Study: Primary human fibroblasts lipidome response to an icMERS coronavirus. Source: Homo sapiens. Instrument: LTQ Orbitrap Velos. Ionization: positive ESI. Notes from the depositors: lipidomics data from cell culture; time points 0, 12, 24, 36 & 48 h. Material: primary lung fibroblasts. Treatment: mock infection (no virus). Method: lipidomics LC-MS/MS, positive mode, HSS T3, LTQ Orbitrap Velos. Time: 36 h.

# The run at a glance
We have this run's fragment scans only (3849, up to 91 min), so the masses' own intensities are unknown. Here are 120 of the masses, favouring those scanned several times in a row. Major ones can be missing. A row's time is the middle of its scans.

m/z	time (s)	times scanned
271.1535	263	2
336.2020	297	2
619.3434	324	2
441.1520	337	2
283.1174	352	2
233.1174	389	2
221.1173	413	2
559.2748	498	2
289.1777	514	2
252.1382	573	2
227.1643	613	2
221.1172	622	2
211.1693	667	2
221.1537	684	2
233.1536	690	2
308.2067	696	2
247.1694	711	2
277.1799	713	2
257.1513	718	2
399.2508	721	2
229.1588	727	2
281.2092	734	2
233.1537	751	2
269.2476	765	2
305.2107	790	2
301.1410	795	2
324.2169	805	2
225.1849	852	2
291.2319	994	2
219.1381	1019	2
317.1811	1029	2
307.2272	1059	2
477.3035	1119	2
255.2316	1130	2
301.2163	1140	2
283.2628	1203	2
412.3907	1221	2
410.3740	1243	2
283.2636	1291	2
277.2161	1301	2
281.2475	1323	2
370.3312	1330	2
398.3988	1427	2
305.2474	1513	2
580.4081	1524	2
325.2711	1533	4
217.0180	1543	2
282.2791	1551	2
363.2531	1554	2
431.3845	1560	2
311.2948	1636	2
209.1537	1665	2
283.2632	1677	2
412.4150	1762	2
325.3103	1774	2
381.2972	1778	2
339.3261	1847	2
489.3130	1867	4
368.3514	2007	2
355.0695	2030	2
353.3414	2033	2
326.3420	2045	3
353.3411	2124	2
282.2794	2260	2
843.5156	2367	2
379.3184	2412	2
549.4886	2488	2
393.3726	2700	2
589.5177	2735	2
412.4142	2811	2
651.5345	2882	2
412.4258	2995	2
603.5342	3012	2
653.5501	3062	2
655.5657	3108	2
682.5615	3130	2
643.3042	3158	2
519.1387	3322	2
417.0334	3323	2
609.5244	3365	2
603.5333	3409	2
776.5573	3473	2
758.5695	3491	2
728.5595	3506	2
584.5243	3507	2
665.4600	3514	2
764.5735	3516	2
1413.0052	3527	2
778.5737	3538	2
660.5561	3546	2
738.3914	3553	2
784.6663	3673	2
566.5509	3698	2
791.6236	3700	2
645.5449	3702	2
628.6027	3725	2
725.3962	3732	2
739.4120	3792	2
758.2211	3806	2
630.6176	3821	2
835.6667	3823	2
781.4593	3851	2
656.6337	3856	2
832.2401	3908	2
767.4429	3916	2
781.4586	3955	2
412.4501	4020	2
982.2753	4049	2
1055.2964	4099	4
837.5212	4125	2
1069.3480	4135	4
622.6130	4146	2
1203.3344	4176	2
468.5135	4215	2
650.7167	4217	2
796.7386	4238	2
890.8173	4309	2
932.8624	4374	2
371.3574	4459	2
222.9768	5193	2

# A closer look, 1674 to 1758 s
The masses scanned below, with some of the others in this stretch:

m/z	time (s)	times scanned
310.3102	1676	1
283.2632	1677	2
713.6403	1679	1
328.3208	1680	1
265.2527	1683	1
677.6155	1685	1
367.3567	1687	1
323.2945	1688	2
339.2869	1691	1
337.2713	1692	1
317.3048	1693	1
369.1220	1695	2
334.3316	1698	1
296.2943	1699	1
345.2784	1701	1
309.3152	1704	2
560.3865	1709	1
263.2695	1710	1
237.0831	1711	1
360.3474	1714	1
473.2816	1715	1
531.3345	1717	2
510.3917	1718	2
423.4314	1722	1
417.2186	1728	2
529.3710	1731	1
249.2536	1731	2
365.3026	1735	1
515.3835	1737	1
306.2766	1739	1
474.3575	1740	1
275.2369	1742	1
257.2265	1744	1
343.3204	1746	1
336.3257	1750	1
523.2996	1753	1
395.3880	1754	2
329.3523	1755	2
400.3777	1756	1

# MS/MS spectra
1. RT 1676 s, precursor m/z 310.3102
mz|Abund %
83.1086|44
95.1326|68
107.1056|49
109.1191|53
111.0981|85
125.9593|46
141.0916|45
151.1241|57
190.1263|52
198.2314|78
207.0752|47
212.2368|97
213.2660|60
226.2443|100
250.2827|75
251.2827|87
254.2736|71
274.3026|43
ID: Best ion formula, uncertain: C20H40NO+. Much of the strong signal is not assigned to this ion.

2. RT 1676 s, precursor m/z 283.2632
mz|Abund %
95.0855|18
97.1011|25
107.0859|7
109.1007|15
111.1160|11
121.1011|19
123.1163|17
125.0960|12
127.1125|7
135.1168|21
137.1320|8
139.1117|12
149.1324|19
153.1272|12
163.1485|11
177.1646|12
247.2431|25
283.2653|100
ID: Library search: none. Formula: undetermined. Neutral losses: 2 H2O to 247.2431. Low-mass fragments fit 153.1272 C10H17O+, 139.1117 C9H15O+, 137.1320 C10H17+, 125.0960 C8H13O+, 123.1163 C9H15+, 109.1007 C8H13+, 97.1011 C7H13+, 95.0855 C7H11+.

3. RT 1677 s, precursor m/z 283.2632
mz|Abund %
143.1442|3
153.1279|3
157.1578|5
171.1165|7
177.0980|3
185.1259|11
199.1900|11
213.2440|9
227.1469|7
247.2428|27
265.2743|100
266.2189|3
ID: C18H35O2+; most likely C18H34O2 as [M+H]+. No structure assigned. Much of the strong signal is not assigned to this ion.

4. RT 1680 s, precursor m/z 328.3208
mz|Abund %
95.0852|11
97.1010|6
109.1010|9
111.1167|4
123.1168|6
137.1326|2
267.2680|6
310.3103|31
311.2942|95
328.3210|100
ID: [M+H]+ of C20H41NO2; probably NAE 18:0, CCCCCCCCCCCCCCCCCC(=O)NCCO or a near isomer. Estimated probability 0.70. Class: Organonitrogen compounds.
Assigned peaks: 328.3210 = C20H42NO2+ (precursor) | 311.2942 = C20H39O2+ (NH3 lost) | 310.3103 = C20H40NO+ (H2O lost) | 267.2680 = C18H35O+ (C2H7NO lost) | 123.1168 = C9H15+ | 109.1010 = C8H13+ | 97.1010 = C7H13+ | 95.0852 = C7H11+

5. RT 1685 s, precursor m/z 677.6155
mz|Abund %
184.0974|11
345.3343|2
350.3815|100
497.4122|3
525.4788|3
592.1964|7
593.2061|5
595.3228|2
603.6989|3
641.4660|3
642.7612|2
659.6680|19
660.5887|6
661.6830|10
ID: Best ion formula, uncertain: C40H82N2NaO4+. This ion alone may not settle the call.

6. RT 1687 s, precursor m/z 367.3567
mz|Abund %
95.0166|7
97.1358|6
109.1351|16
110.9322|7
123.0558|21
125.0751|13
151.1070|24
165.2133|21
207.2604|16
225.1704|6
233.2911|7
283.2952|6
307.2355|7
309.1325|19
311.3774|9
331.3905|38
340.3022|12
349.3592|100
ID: Best ion formula, uncertain: C24H47O2+. Much of the strong signal is not assigned to this ion.

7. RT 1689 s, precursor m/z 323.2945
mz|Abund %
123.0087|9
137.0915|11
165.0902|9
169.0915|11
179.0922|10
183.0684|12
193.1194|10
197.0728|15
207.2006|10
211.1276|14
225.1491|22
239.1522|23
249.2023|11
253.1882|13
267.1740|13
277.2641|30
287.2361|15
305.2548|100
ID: Composition C21H39O2+; not identified further. A better scan would help confirm this. Much of the strong signal is not assigned to this ion.

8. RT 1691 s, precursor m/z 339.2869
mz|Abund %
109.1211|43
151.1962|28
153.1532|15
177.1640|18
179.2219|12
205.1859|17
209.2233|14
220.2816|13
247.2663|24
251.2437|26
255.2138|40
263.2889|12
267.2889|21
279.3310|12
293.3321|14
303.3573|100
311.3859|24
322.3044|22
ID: Composition C19H40NaO3+; not identified further. This ion alone may not settle the call.

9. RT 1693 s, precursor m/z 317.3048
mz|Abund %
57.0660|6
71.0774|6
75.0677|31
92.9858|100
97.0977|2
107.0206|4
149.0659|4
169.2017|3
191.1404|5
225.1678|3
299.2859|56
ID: Composition C19H41O3+; not identified further. A better scan would help confirm this. Much of the strong signal is not assigned to this ion.

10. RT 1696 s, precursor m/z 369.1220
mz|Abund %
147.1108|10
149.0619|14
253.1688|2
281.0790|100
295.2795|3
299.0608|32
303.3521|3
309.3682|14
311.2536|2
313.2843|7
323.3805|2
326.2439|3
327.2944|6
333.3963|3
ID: Likely siloxane background ion. A better scan would help confirm this. Estimated probability 0.93.

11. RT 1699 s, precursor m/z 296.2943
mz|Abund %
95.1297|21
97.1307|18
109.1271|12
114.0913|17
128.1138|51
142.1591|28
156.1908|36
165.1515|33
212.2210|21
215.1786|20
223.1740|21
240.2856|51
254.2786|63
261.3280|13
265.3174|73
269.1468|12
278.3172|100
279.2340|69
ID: Best ion formula, uncertain: C19H38NO+. A better scan would help confirm this. Much of the strong signal is not assigned to this ion.

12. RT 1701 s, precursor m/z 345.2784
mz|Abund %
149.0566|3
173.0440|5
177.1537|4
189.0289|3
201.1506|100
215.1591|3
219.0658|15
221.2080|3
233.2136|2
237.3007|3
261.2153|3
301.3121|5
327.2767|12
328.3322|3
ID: Composition C23H37O2+; not identified further. A better scan would help confirm this. Much of the strong signal is not assigned to this ion.

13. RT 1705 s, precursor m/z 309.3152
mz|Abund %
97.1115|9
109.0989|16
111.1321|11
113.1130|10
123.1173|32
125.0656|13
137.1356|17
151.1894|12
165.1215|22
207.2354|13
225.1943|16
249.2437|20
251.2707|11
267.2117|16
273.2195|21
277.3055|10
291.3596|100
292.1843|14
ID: Composition C21H41O+; not identified further. A better scan would help confirm this. Much of the strong signal is not assigned to this ion.

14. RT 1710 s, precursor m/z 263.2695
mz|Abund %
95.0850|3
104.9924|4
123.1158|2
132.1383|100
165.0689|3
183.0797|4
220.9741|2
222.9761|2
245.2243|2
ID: Best ion formula, uncertain: C14H35N2O2+. Estimated probability 0.81.
Assigned peaks: 132.1383 = C7H18NO+

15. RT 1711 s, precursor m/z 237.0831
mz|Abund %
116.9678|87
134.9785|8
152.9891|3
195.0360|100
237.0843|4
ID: Likely inorganic or metal-containing ion. Estimated probability 0.93.

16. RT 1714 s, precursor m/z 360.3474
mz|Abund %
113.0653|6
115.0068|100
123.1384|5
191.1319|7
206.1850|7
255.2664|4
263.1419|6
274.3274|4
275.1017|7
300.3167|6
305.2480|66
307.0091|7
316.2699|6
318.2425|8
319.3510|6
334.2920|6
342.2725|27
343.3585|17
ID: Best ion formula, uncertain: C21H46NO3+. Much of the strong signal is not assigned to this ion.

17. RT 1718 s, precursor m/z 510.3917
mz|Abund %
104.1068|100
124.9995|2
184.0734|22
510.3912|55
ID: Probably LPC O-18:0, C26H56NO6P, as [M+H]+. Estimated probability 0.75.
Assigned peaks: 510.3912 = C26H57NO6P+ (precursor) | 184.0734 = C5H15NO4P+ | 104.1068 = C5H14NO+

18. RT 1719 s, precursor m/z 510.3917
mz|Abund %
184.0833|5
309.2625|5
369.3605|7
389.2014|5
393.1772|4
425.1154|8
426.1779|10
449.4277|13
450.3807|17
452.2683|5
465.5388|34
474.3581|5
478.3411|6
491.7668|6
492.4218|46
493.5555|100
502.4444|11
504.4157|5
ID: Composition C26H57NO6P+; not identified further. A better scan would help confirm this. Much of the strong signal is not assigned to this ion.

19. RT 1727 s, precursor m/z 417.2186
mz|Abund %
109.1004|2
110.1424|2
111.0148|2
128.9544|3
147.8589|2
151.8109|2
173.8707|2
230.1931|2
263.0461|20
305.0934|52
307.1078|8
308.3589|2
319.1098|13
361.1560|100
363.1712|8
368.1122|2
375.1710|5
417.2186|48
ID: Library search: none. Ranked ion formulas (unconfirmed): C24H34O4P+, score 0.50. The first would be C24H33O4P as [M+H]+. Under C24H34O4P+: fragment formulas: 375.1710 C21H28O4P+, 363.1712 C20H28O4P+, 361.1560 C20H26O4P+, 319.1098 C17H20O4P+, 307.1078 C16H20O4P+, 305.0934 C16H18O4P+, 263.0461 C13H12O4P+. Neutral losses: C4H8 to 361.1560.

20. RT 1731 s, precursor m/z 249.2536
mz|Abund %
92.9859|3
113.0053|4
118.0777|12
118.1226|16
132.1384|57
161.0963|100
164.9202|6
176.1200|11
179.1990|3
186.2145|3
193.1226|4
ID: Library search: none. Formula: undetermined. Low-mass fragments fit 132.1384 C7H18NO+, 118.1226 C6H16NO+.

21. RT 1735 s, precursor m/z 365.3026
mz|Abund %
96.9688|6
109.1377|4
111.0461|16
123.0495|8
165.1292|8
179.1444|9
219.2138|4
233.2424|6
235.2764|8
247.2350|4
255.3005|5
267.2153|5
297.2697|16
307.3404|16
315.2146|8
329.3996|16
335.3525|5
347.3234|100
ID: Best ion formula, uncertain: C21H42NaO3+. This ion alone may not settle the call. Much of the strong signal is not assigned to this ion.

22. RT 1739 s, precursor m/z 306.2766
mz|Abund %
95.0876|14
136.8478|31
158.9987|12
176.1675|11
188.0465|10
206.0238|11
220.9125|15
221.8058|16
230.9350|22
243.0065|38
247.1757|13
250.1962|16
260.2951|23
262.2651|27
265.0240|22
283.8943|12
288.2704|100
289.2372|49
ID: Best ion formula, uncertain: C18H37NNaO+. This ion alone may not settle the call. Much of the strong signal is not assigned to this ion.

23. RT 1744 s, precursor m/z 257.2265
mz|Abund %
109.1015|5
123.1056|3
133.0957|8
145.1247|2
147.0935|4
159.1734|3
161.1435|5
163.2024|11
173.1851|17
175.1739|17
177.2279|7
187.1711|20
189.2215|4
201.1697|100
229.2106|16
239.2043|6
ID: Composition C19H29+; not identified further. This ion alone may not settle the call. Much of the strong signal is not assigned to this ion.

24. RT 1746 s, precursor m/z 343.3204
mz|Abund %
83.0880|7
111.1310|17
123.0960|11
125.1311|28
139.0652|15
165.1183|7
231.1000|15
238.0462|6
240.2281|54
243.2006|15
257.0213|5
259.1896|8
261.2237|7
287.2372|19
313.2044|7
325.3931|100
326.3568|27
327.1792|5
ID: Best ion formula, uncertain: C21H43O3+. Much of the strong signal is not assigned to this ion.

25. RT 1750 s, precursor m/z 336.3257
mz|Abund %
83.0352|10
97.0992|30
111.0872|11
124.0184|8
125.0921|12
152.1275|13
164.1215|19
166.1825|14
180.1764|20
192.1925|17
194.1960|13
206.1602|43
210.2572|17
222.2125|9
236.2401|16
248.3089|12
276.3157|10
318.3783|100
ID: Composition C22H42NO+; not identified further. A better scan would help confirm this. Much of the strong signal is not assigned to this ion.

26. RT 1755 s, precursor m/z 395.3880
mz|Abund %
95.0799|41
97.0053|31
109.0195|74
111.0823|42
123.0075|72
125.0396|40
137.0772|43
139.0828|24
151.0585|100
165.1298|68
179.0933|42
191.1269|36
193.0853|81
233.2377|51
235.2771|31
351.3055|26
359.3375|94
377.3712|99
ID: Composition C26H51O2+; not identified further. A better scan would help confirm this. Much of the strong signal is not assigned to this ion.

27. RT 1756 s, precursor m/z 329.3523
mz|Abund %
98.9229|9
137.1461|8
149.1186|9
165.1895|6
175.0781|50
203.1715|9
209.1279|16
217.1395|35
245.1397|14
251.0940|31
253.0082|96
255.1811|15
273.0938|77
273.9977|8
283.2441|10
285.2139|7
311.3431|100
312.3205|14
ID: Best ion formula, uncertain: C20H45N2O+. Much of the strong signal is not assigned to this ion.

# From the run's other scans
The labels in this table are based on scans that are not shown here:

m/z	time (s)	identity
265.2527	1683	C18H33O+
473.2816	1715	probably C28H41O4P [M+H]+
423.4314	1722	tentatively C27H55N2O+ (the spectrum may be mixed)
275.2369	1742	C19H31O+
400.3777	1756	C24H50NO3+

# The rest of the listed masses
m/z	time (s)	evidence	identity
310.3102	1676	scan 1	tentatively C20H40NO+ (the spectrum may be mixed)
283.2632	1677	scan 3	probably C18H34O2 [M+H]+ (the spectrum may be mixed)
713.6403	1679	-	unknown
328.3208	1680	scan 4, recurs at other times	likely NAE 18:0 or an isomer, C20H41NO2 [M+H]+ (perhaps background, or a peak's tail)
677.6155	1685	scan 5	tentatively C40H82N2NaO4+
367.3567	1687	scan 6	tentatively C24H47O2+ (the spectrum may be mixed)
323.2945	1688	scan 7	probably C21H39O2+ (the spectrum may be mixed)
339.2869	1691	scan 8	probably C19H40NaO3+
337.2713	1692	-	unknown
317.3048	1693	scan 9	probably C19H41O3+ (the spectrum may be mixed)
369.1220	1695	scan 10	probably a siloxane background ion
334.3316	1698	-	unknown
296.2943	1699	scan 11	tentatively C19H38NO+ (the spectrum may be mixed)
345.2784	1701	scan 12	probably C23H37O2+ (the spectrum may be mixed)
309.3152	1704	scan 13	probably C21H41O+ (the spectrum may be mixed)
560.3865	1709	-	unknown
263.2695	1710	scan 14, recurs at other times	tentatively C14H35N2O2+ (perhaps background, or a peak's tail)
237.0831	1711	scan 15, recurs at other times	probably an inorganic or metal-containing ion (perhaps background, or a peak's tail)
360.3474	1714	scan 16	tentatively C21H46NO3+ (the spectrum may be mixed)
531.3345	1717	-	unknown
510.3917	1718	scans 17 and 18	likely LPC O-18:0, C26H56NO6P [M+H]+
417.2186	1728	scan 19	unknown
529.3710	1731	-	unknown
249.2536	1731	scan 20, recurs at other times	unknown (perhaps background, or a peak's tail)
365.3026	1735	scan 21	tentatively C21H42NaO3+ (the spectrum may be mixed)
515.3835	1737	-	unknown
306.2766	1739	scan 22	tentatively C18H37NNaO+ (the spectrum may be mixed)
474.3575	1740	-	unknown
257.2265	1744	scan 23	probably C19H29+ (the spectrum may be mixed)
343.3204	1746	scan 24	tentatively C21H43O3+ (the spectrum may be mixed)
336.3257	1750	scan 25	probably C22H42NO+ (the spectrum may be mixed)
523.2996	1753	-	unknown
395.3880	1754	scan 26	probably C26H51O2+ (the spectrum may be mixed)
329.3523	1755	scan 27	tentatively C20H45N2O+ (the spectrum may be mixed)